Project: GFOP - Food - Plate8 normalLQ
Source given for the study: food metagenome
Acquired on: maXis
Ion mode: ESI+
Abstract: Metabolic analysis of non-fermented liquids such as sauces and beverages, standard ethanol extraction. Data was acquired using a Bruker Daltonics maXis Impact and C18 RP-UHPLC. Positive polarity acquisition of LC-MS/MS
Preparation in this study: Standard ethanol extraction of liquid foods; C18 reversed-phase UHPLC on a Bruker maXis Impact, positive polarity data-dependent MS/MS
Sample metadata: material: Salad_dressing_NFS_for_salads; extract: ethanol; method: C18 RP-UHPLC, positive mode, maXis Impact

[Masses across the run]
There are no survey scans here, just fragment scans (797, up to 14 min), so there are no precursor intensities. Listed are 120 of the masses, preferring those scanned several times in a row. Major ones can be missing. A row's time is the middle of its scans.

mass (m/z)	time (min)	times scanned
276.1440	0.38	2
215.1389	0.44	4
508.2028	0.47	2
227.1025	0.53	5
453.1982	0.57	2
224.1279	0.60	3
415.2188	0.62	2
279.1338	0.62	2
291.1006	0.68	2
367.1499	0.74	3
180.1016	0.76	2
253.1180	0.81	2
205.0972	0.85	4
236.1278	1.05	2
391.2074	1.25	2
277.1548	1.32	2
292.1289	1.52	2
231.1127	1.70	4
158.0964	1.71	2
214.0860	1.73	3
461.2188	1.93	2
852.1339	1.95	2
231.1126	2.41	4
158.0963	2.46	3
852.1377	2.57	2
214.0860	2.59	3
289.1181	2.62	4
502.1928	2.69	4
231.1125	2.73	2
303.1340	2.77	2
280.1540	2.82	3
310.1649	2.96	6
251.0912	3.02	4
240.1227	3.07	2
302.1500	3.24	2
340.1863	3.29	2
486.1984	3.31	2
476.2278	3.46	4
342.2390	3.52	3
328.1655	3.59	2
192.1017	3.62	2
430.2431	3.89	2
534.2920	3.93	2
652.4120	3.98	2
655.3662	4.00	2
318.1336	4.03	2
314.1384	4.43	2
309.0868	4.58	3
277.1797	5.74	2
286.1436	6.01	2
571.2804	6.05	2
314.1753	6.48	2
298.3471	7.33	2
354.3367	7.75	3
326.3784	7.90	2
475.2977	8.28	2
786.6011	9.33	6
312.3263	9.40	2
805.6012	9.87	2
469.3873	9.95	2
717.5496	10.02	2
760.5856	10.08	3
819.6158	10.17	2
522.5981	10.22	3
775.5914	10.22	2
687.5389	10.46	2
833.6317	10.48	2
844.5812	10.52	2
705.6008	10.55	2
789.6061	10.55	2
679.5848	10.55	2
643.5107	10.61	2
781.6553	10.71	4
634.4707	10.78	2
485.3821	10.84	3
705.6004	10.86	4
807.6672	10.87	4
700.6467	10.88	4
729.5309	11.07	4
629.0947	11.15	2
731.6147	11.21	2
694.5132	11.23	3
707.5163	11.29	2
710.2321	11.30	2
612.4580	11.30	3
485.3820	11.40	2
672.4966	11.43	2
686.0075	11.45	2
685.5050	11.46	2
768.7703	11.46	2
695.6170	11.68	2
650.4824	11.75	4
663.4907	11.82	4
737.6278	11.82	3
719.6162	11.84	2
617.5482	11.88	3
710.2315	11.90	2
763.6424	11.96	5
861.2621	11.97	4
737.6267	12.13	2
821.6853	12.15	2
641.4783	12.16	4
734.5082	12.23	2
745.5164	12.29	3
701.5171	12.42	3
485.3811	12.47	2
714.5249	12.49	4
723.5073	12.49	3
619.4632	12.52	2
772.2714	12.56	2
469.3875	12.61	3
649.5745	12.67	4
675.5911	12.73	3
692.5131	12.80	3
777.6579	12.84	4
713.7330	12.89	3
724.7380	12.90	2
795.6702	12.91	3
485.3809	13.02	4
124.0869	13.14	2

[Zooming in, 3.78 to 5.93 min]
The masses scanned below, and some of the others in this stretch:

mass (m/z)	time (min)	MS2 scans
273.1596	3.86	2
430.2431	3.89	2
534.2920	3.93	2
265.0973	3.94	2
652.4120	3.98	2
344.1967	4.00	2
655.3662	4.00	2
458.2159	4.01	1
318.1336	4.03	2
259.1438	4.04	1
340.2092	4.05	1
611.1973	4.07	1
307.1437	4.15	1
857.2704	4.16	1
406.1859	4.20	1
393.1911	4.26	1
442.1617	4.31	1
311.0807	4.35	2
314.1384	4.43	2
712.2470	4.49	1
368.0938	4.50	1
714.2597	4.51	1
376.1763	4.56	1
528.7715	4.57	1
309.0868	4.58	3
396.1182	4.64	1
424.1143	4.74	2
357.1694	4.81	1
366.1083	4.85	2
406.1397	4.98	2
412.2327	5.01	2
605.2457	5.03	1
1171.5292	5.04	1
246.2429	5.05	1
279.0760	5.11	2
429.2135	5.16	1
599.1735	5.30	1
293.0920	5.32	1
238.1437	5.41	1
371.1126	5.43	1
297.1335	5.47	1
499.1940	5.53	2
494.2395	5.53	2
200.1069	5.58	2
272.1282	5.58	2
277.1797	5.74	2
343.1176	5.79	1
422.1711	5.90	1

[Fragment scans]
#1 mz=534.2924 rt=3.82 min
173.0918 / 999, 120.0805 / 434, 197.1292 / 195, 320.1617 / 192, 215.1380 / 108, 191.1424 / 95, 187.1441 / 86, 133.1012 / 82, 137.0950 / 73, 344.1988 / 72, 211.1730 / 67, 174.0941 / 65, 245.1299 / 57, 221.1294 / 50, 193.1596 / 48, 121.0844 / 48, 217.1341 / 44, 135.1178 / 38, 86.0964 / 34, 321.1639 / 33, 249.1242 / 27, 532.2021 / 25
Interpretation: Likely formula C26H39N5O7 ([M+H]+, ion C26H40N5O7+).
Possible structures for C26H39N5O7 [M+H]+ (probability): CC(C)CC(N)C(=O)NC(C(=O)NC(Cc1ccccc1)C(=O)N1CCCC1C(=O)NCC(=O)O)C(C)O: 0.16; none of these: 0.84
Peak formulas, by exact mass: 120.0805 C8H10N+; 133.1012 C10H13+; 173.0918 C7H13N2O3+; 187.1441 C9H19N2O2+; 191.1424 C13H19O+; 197.1292 C10H17N2O2+; 217.1341 C13H17N2O+; 320.1617 C18H24O5+•

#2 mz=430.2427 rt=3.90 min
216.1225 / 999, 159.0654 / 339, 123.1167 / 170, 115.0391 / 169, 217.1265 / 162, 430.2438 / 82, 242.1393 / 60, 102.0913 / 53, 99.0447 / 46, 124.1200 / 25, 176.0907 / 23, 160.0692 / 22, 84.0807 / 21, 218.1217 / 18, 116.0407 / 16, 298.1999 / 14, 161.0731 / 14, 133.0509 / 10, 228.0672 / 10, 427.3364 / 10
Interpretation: Likely COC(=O)CCC(=O)OCCN1C(C)(C)CC(OC(=O)CCC(=O)OC)CC1(C)C (C21H35NO8, [M+H]+). Likely class: Carboxylic acids and derivatives.
Possible structures for C21H35NO8 [M+H]+ (probability): COC(=O)CCC(=O)OCCN1C(C)(C)CC(OC(=O)CCC(=O)OC)CC1(C)C: 0.78; none of these: 0.22
Peak formulas, by exact mass: 99.0447 C5H7O2+; 102.0913 C5H12NO+; 115.0391 C5H7O3+ from *C(=O)CCC(=O)OC; 123.1167 C9H15+; 159.0654 C7H11O4+ from *CCOC(=O)CCC(=O)OC; 216.1225 C10H18NO4+; 242.1393 C12H20NO4+; 430.2438 precursor

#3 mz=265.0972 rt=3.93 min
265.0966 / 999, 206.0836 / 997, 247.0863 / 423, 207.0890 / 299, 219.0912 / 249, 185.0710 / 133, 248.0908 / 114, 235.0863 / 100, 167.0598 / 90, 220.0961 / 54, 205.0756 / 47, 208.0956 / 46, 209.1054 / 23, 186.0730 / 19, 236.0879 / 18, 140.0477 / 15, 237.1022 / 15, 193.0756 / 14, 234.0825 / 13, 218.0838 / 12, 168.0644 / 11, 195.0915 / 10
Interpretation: Likely Perlolyrine, OCc1ccc(-c2nccc3c2[nH]c2ccccc23)o1 (C16H12N2O2, [M+H]+).
Possible structures for C16H12N2O2 [M+H]+ (probability): Perlolyrine, OCc1ccc(-c2nccc3c2[nH]c2ccccc23)o1: 0.74; none of these: 0.26
Peak formulas, by exact mass: 167.0598 C11H7N2+ from *c1nccc2c1[nH]c1ccccc12; 185.0710 C11H9N2O+ (C5H4O lost); 205.0756 C14H9N2+ (C2H4O2 lost); 206.0836 C14H10N2+•; 219.0912 C15H11N2+ (CH2O2 lost); 235.0863 C15H11N2O+ (CH2O lost); 247.0863 C16H11N2O+ (H2O lost); 265.0966 precursor

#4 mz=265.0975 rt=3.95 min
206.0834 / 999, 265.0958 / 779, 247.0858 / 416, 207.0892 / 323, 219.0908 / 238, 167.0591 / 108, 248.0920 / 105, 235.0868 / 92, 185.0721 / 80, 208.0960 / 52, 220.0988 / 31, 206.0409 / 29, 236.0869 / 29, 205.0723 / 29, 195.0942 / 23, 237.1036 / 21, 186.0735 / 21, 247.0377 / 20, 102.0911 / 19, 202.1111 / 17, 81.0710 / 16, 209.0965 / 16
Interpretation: Likely Perlolyrine, OCc1ccc(-c2nccc3c2[nH]c2ccccc23)o1 (C16H12N2O2, [M+H]+).
Possible structures for C16H12N2O2 [M+H]+ (probability): Perlolyrine, OCc1ccc(-c2nccc3c2[nH]c2ccccc23)o1: 0.74; none of these: 0.26
Peak formulas, by exact mass: 206.0834 C14H10N2+•; 219.0908 C15H11N2+ (CH2O2 lost); 235.0868 C15H11N2O+ (CH2O lost); 247.0858 C16H11N2O+ (H2O lost); 265.0958 precursor

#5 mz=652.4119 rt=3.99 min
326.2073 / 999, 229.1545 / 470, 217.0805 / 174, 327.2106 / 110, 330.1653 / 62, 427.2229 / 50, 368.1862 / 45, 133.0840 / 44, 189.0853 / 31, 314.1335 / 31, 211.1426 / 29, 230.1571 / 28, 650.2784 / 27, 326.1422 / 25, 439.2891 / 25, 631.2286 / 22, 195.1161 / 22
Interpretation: Likely HO-PEG14-OH, OCCOCCOCCOCCOCCOCCOCCOCCOCCOCCOCCOCCOCCOCCO (C28H58O15, [M+NH4]+). Likely class: Organooxygen compounds. This scan alone may not settle the call.
Possible structures for C28H58O15 [M+NH4]+ (probability): HO-PEG14-OH, OCCOCCOCCOCCOCCOCCOCCOCCOCCOCCOCCOCCOCCOCCO: 0.80; none of these: 0.20
Peak formulas, by exact mass: 326.2073 C18H30O5+•

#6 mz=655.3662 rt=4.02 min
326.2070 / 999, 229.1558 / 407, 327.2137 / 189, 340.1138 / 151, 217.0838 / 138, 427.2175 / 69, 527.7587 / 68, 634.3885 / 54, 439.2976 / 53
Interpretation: Formula candidates: C32H56NaO12+ 0.31.

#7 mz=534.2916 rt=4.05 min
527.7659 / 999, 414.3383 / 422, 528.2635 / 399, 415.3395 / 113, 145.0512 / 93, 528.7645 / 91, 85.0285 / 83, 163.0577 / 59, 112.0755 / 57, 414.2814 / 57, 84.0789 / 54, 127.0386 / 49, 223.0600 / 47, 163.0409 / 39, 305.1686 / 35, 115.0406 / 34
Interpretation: Tentative composition C25H44NO11+. Some main peaks are unassigned, so the spectrum may be mixed.

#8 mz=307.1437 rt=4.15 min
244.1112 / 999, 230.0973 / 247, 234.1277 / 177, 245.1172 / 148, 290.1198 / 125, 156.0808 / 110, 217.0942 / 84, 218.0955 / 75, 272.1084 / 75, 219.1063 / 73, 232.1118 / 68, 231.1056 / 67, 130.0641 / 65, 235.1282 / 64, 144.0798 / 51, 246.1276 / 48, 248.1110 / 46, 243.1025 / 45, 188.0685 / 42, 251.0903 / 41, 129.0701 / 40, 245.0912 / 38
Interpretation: Formula candidates: C19H19N2O2+ 0.87. If right, neutral C19H18N2O2, [M+H]+. If C19H19N2O2+: fragments: 246.1276 C18H16N+, 244.1112 C18H14N+, 234.1277 C17H16N+, 232.1118 C17H14N+, 218.0955 C16H12N+, 156.0808 C11H10N+, 144.0798 C10H10N+, 130.0641 C9H8N+, 129.0701 C10H9+.

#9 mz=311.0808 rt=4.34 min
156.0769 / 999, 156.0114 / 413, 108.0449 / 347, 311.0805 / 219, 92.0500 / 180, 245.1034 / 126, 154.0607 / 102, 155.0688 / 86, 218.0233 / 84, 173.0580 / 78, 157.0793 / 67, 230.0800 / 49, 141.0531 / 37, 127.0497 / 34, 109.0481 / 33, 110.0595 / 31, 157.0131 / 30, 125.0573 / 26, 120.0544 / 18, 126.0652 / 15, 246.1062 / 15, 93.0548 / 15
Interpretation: Likely Sulfadimethoxine, COc1cc(NS(=O)(=O)c2ccc(N)cc2)nc(OC)n1 (C12H14N4O4S, [M+H]+). Likely class: Benzene and substituted derivatives.
Possible structures for C12H14N4O4S [M+H]+ (probability): Sulfadimethoxine, COc1cc(NS(=O)(=O)c2ccc(N)cc2)nc(OC)n1: 0.79; sulphamoprine, COc1cc(OC)nc(NS(=O)(=O)c2ccc(N)cc2)n1: 0.09; Sulfadoxine, COc1ncnc(NS(=O)(=O)c2ccc(N)cc2)c1OC: 0.05; none of these: 0.07
Peak formulas, by exact mass: 92.0500 C6H6N+ from *c1ccc(N)cc1; 108.0449 C6H6NO+; 154.0607 C6H8N3O2+ from *Nc1cc(OC)nc(OC)n1; 156.0114 C6H6NO2S+ from *S(=O)(=O)c1ccc(N)cc1; 156.0769 C6H10N3O2+ from *Nc1cc(OC)nc(OC)n1; 218.0233 C6H8N3O4S+ from *S(=O)(=O)Nc1cc(OC)nc(OC)n1; 245.1034 C12H13N4O2+ (H2O2S lost); 311.0805 precursor

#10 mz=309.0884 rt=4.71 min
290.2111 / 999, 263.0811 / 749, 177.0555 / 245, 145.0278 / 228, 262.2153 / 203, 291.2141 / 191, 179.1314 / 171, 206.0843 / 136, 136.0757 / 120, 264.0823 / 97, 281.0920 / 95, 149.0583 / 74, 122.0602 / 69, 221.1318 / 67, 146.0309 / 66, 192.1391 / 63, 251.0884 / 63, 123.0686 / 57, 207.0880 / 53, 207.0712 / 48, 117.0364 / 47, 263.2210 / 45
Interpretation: Tentative composition C17H13N2O4+.

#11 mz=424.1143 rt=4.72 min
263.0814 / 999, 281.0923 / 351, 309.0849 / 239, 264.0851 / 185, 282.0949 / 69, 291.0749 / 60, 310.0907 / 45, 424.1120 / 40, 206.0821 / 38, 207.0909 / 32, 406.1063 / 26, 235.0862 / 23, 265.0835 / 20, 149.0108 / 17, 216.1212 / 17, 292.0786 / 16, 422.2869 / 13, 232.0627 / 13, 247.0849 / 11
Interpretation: Likely formula C21H17N3O7 ([M+H]+, ion C21H18N3O7+).
Possible structures for C21H17N3O7 [M+H]+ (probability): O=C(O)CC(NC(=O)c1cc2c([nH]c3ccccc32)c(-c2ccc(CO)o2)n1)C(=O)O (in silico): 0.17; none of these: 0.83
Peak formulas, by exact mass: 263.0814 C16H11N2O2+; 281.0923 C16H13N2O3+; 424.1120 precursor

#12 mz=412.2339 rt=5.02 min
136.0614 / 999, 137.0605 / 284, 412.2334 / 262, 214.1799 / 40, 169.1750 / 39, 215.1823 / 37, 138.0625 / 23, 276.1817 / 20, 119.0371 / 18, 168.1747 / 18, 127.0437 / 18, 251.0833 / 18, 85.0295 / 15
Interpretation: Tentatively CCCCCC(CC(=O)CCc1ccc(O)c(OC)c1)n1cnc2c(N)ncnc21 (C22H29N5O3, [M+H]+). Likely class: Imidazopyrimidines.
Possible structures for C22H29N5O3 [M+H]+ (probability): CCCCCC(CC(=O)CCc1ccc(O)c(OC)c1)n1cnc2c(N)ncnc21: 0.65; none of these: 0.35
Peak formulas, by exact mass: 136.0614 C5H6N5+; 137.0605 C8H9O2+; 214.1799 C12H24NO2+; 412.2334 precursor

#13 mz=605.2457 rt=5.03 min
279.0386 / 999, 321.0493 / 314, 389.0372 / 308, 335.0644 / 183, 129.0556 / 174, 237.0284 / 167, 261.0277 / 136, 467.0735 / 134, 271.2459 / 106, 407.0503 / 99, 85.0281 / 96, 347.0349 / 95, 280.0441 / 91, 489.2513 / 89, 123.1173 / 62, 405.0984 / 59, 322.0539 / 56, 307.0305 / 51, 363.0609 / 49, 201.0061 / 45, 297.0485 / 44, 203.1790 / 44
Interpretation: Low-mass fragments fit 123.1173 C9H15+, 85.0281 C4H5O2+.

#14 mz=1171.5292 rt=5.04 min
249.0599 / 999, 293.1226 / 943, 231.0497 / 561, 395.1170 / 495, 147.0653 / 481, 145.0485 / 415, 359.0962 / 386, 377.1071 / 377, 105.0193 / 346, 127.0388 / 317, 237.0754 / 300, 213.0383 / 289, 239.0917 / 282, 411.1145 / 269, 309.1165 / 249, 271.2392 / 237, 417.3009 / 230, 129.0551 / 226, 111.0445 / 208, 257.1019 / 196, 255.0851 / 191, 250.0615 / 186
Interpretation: Low-mass fragments fit 147.0653 C6H11O4+, 129.0551 C6H9O3+, 127.0388 C6H7O3+, 111.0445 C6H7O2+.

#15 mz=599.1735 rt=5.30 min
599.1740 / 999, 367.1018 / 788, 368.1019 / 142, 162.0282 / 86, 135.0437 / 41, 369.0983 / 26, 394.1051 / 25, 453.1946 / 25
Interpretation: Likely formula C28H32O13 ([M+Na]+, ion C28H32NaO13+).
Peak formulas, by exact mass: 135.0437 C8H7O2+; 162.0282 C7H7NaO3+•; 367.1018 C17H19O9+; 599.1740 precursor

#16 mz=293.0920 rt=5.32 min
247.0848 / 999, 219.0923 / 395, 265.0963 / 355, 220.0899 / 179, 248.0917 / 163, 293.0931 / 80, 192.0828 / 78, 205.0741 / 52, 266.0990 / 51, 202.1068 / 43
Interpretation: Tentative composition C17H13N2O3+. The call may need more than this one scan.

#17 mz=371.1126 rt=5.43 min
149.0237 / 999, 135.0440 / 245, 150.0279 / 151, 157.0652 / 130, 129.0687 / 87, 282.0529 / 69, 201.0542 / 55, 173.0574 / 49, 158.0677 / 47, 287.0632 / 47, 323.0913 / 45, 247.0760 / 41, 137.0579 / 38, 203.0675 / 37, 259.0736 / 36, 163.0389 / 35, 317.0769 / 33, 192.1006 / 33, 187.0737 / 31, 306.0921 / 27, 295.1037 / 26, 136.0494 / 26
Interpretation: Likely formula C20H18O7 ([M+H]+, ion C20H19O7+). Likely class: Furanoid lignans.
Possible structures for C20H18O7 [M+H]+ (probability): Sesaminone, O=C(c1ccc2c(c1)OCO2)C1COC(c2ccc3c(c2)OCO3)C1CO: 0.15; 4-Hydroxysesamin, OC1OC(c2ccc3c(c2)OCO3)C2COC(c3ccc4c(c3)OCO4)C12: 0.09; paulownin, OC12COC(c3ccc4c(c3)OCO4)C1COC2c1ccc2c(c1)OCO2: 0.07; OC1OCC2C(c3ccc4c(c3)OCO4)OC(c3ccc4c(c3)OCO4)C12: 0.03; OC1(c2ccc3c(c2)OCO3)OCC2C(c3ccc4c(c3)OCO4)OCC21 (in silico): 0.03; none of these: 0.63
Peak formulas, by exact mass: 135.0440 C8H7O2+; 149.0237 C8H5O3+; 157.0652 C11H9O+; 201.0542 C12H9O3+; 247.0760 C17H11O2+; 323.0913 C19H15O5+ (CH4O2 lost)

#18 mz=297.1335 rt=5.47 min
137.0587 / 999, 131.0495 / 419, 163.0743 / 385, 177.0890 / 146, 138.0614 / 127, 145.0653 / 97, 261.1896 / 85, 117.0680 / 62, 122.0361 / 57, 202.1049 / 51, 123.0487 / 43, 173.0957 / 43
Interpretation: Likely formula C15H20O6 ([M+H]+, ion C15H21O6+).
Possible structures for C15H20O6 [M+H]+ (probability): 4-hydroxy-8-(4-hydroxy-3-methoxyphenyl)-6-oxooctanoic acid, COc1cc(CCC(=O)CC(O)CCC(=O)O)ccc1O: 0.13; none of these: 0.87
Peak formulas, by exact mass: 131.0495 C9H7O+; 137.0587 C8H9O2+; 145.0653 C10H9O+; 163.0743 C10H11O2+; 173.0957 C12H13O+

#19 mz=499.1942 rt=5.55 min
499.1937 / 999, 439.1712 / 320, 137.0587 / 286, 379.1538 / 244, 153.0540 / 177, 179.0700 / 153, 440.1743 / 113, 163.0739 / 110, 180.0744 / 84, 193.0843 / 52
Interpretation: Tentatively COc1cc(CCC(CC(CCc2cc(O)c(O)c(OC)c2)OC(C)=O)OC(C)=O)ccc1O (C25H32O9, [M+Na]+). Likely class: Diarylheptanoids.
Possible structures for C25H32O9 [M+Na]+ (probability): COc1cc(CCC(CC(CCc2cc(O)c(O)c(OC)c2)OC(C)=O)OC(C)=O)ccc1O: 0.55; none of these: 0.45
Peak formulas, by exact mass: 137.0587 C8H9O2+; 153.0540 C8H9O3+; 179.0700 C10H11O3+; 193.0843 C9H14NaO3+; 379.1538 C23H23O5+; 439.1712 C23H28NaO7+ (C2H4O2 lost); 499.1937 precursor

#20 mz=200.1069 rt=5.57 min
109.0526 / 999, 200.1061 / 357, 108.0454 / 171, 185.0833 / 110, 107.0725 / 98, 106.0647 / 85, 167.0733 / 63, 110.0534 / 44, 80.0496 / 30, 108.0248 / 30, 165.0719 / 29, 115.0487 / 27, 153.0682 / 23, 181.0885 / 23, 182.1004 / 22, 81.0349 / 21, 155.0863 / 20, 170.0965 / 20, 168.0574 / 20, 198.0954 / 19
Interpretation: [M+H]+ of C13H13NO; a weak lead is 3-(4-methylanilino)phenol, Cc1ccc(Nc2cccc(O)c2)cc1 or something close to it. Likely class: Benzene and substituted derivatives.
Peak formulas, by exact mass: 106.0647 C7H8N+ (C6H6O lost); 109.0526 C6H7NO+•; 185.0833 C12H11NO+•; 200.1061 precursor

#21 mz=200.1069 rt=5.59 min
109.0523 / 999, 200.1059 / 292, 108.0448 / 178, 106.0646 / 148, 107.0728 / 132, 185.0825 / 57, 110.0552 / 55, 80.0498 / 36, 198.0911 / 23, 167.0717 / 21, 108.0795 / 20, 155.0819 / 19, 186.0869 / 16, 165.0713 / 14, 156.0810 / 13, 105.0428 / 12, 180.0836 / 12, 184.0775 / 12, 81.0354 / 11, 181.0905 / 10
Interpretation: [M+H]+ of C13H13NO; a weak lead is 3-(4-methylanilino)phenol, Cc1ccc(Nc2cccc(O)c2)cc1 or something close to it. Likely class: Benzene and substituted derivatives.
Peak formulas, by exact mass: 106.0646 C7H8N+ (C6H6O lost); 107.0728 C7H9N+•; 108.0448 C6H6NO+ (C7H8 lost); 109.0523 C6H7NO+•; 200.1059 precursor

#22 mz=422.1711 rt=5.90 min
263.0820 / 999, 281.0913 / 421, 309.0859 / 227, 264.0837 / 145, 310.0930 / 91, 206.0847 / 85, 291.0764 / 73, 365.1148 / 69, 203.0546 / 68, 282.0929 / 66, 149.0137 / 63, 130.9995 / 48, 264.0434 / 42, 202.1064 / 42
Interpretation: Likely formula C23H23N3O5 ([M+H]+, ion C23H24N3O5+).
Possible structures for C23H23N3O5 [M+H]+ (probability): CC(C)CC(NC(=O)c1cc2c([nH]c3ccccc32)c(-c2ccc(CO)o2)n1)C(=O)O (in silico): 0.11; CCC(C)C(NC(=O)c1cc2c([nH]c3ccccc32)c(-c2ccc(CO)o2)n1)C(=O)O (in silico): 0.08; none of these: 0.81
Peak formulas, by exact mass: 202.1064 C9H16NO4+; 263.0820 C16H11N2O2+; 281.0913 C16H13N2O3+; 291.0764 C17H11N2O3+; 309.0859 C17H13N2O4+

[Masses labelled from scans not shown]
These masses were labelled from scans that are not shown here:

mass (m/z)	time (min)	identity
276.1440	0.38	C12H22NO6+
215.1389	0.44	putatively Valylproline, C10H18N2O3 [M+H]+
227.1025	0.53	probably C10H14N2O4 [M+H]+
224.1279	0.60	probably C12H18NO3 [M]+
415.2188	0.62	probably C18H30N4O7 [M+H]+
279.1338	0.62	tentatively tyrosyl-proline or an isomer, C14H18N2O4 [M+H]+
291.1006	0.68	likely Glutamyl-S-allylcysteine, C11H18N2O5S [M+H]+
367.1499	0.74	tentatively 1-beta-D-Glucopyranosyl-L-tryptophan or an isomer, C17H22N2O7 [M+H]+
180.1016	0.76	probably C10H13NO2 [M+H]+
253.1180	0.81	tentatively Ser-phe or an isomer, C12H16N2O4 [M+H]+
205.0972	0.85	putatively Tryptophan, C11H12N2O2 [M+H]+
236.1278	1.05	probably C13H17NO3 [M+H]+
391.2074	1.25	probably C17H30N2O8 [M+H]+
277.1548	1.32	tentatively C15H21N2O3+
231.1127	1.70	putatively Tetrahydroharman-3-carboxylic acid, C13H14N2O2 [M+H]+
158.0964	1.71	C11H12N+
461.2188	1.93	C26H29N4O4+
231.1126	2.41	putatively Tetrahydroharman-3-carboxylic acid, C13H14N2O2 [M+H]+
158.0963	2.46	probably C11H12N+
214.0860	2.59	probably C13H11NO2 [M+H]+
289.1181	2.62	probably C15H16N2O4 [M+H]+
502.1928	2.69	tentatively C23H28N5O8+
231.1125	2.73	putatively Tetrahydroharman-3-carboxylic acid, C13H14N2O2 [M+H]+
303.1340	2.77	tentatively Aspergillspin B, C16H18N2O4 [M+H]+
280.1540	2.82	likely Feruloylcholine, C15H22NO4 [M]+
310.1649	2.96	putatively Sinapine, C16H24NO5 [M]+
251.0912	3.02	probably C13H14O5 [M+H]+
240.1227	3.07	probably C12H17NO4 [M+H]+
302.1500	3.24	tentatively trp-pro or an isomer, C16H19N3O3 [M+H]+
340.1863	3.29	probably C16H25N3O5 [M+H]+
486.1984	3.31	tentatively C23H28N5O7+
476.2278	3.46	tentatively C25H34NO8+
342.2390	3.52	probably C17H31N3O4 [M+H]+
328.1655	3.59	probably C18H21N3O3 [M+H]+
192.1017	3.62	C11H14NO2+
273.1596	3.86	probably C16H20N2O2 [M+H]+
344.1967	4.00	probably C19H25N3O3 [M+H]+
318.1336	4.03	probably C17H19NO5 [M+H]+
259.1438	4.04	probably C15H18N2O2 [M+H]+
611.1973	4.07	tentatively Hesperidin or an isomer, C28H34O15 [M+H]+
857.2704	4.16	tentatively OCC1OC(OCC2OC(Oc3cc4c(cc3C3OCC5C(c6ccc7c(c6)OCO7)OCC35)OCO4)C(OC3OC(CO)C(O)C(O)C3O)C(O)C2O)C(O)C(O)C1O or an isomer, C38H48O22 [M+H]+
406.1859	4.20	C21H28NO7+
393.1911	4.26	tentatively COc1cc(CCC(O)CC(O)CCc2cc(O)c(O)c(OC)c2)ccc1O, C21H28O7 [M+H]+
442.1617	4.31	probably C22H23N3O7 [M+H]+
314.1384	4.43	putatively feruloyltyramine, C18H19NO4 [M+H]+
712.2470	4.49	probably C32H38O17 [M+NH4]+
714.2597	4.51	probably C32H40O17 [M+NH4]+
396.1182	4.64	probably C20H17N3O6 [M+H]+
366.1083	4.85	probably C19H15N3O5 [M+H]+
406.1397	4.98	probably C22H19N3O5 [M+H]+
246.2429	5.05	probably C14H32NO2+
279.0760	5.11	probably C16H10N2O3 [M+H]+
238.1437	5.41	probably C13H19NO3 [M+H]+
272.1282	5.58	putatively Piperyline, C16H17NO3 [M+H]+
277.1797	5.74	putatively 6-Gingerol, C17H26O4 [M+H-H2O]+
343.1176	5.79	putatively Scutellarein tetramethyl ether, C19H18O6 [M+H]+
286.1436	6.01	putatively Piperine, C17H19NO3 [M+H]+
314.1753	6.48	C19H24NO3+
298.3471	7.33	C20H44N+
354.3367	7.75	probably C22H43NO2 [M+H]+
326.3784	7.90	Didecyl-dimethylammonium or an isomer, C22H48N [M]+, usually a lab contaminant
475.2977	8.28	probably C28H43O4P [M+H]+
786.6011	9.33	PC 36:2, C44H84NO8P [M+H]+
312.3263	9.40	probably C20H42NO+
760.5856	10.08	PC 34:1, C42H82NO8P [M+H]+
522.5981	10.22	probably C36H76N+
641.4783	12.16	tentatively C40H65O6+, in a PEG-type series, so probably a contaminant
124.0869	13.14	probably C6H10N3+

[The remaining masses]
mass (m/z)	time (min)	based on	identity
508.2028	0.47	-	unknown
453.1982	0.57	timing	probably [2M+H]+ of the molecule that gives 227.1025 (C10H14N2O4)
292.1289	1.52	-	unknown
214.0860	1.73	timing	probably [M+H-NH3]+ of the molecule that gives 231.1127 (putatively Tetrahydroharman-3-carboxylic acid)
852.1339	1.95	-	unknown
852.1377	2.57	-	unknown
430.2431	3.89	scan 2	likely COC(=O)CCC(=O)OCCN1C(C)(C)CC(OC(=O)CCC(=O)OC)CC1(C)C, C21H35NO8 [M+H]+, usually a lab contaminant
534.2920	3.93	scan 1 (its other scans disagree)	probably C26H39N5O7 [M+H]+
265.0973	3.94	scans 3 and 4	likely Perlolyrine, C16H12N2O2 [M+H]+
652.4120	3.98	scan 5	likely HO-PEG14-OH, C28H58O15 [M+NH4]+, usually a lab contaminant
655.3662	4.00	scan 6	unknown
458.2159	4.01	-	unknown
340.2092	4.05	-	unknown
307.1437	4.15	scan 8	unknown
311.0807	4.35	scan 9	likely Sulfadimethoxine, C12H14N4O4S [M+H]+, often an added standard
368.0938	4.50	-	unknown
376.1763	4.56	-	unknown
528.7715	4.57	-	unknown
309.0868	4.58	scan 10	tentatively C17H13N2O4+
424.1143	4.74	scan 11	probably C21H17N3O7 [M+H]+
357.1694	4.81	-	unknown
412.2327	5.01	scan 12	tentatively CCCCCC(CC(=O)CCc1ccc(O)c(OC)c1)n1cnc2c(N)ncnc21, C22H29N5O3 [M+H]+
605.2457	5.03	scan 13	unknown
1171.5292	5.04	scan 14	unknown
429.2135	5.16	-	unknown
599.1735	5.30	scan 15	probably C28H32O13 [M+Na]+
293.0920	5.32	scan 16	tentatively C17H13N2O3+
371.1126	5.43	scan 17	probably C20H18O7 [M+H]+
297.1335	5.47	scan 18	probably C15H20O6 [M+H]+
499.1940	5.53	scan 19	tentatively COc1cc(CCC(CC(CCc2cc(O)c(O)c(OC)c2)OC(C)=O)OC(C)=O)ccc1O, C25H32O9 [M+Na]+
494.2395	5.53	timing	probably [M+NH4]+ of the molecule that gives 499.1940 (C25H32O9)
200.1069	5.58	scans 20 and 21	tentatively 3-(4-methylanilino)phenol or an isomer, C13H13NO [M+H]+
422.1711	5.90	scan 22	probably C23H23N3O5 [M+H]+
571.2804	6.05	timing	probably [2M+H]+ of the molecule that gives 286.1436 (putatively Piperine)
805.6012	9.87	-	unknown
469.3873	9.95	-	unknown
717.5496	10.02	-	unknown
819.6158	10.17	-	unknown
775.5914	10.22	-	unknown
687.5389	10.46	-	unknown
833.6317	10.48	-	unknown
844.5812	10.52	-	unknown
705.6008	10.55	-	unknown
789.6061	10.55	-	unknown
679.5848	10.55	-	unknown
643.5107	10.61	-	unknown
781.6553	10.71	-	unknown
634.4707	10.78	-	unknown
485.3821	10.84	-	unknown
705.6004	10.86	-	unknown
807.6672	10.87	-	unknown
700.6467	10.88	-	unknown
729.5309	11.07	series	likely an ethoxylated polymer, in a series 44.026 Da apart in neutral mass
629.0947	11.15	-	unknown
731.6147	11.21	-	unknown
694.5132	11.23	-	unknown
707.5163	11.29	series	likely an ethoxylated polymer, in a series 44.026 Da apart in neutral mass
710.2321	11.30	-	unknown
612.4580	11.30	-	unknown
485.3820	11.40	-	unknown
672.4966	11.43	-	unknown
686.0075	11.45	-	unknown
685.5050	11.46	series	likely an ethoxylated polymer, in a series 44.026 Da apart in neutral mass
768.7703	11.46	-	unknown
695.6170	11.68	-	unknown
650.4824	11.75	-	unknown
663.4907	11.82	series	likely an ethoxylated polymer, in a series 44.026 Da apart in neutral mass
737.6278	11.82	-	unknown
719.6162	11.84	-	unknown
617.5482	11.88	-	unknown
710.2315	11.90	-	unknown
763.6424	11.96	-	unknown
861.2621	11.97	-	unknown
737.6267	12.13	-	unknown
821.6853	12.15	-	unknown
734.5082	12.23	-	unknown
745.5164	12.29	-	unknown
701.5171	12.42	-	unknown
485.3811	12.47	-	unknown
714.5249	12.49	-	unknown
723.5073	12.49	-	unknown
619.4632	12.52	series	likely an ethoxylated polymer, in a series 44.026 Da apart in neutral mass
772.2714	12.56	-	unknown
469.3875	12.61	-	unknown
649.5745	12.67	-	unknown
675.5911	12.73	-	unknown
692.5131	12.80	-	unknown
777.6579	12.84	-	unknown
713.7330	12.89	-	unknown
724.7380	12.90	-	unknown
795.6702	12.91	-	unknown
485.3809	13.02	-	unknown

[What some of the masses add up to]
- At 0.53 min, 2 masses probably come from one molecule, C10H14N2O4: 227.1025 [M+H]+ and 453.1982 [2M+H]+.
- At 1.70 min, 2 masses probably come from one molecule, putatively Tetrahydroharman-3-carboxylic acid (C13H14N2O2): 231.1127 [M+H]+ and 214.0860 [M+H-NH3]+.
- At 5.53 min, 2 masses probably come from one molecule, tentatively COc1cc(CCC(CC(CCc2cc(O)c(O)c(OC)c2)OC(C)=O)OC(C)=O)ccc1O (C25H32O9): 499.1940 [M+Na]+ and 494.2395 [M+NH4]+.
- At 6.01 min, 2 masses probably come from one molecule, putatively Piperine (C17H19NO3): 286.1436 [M+H]+ and 571.2804 [2M+H]+.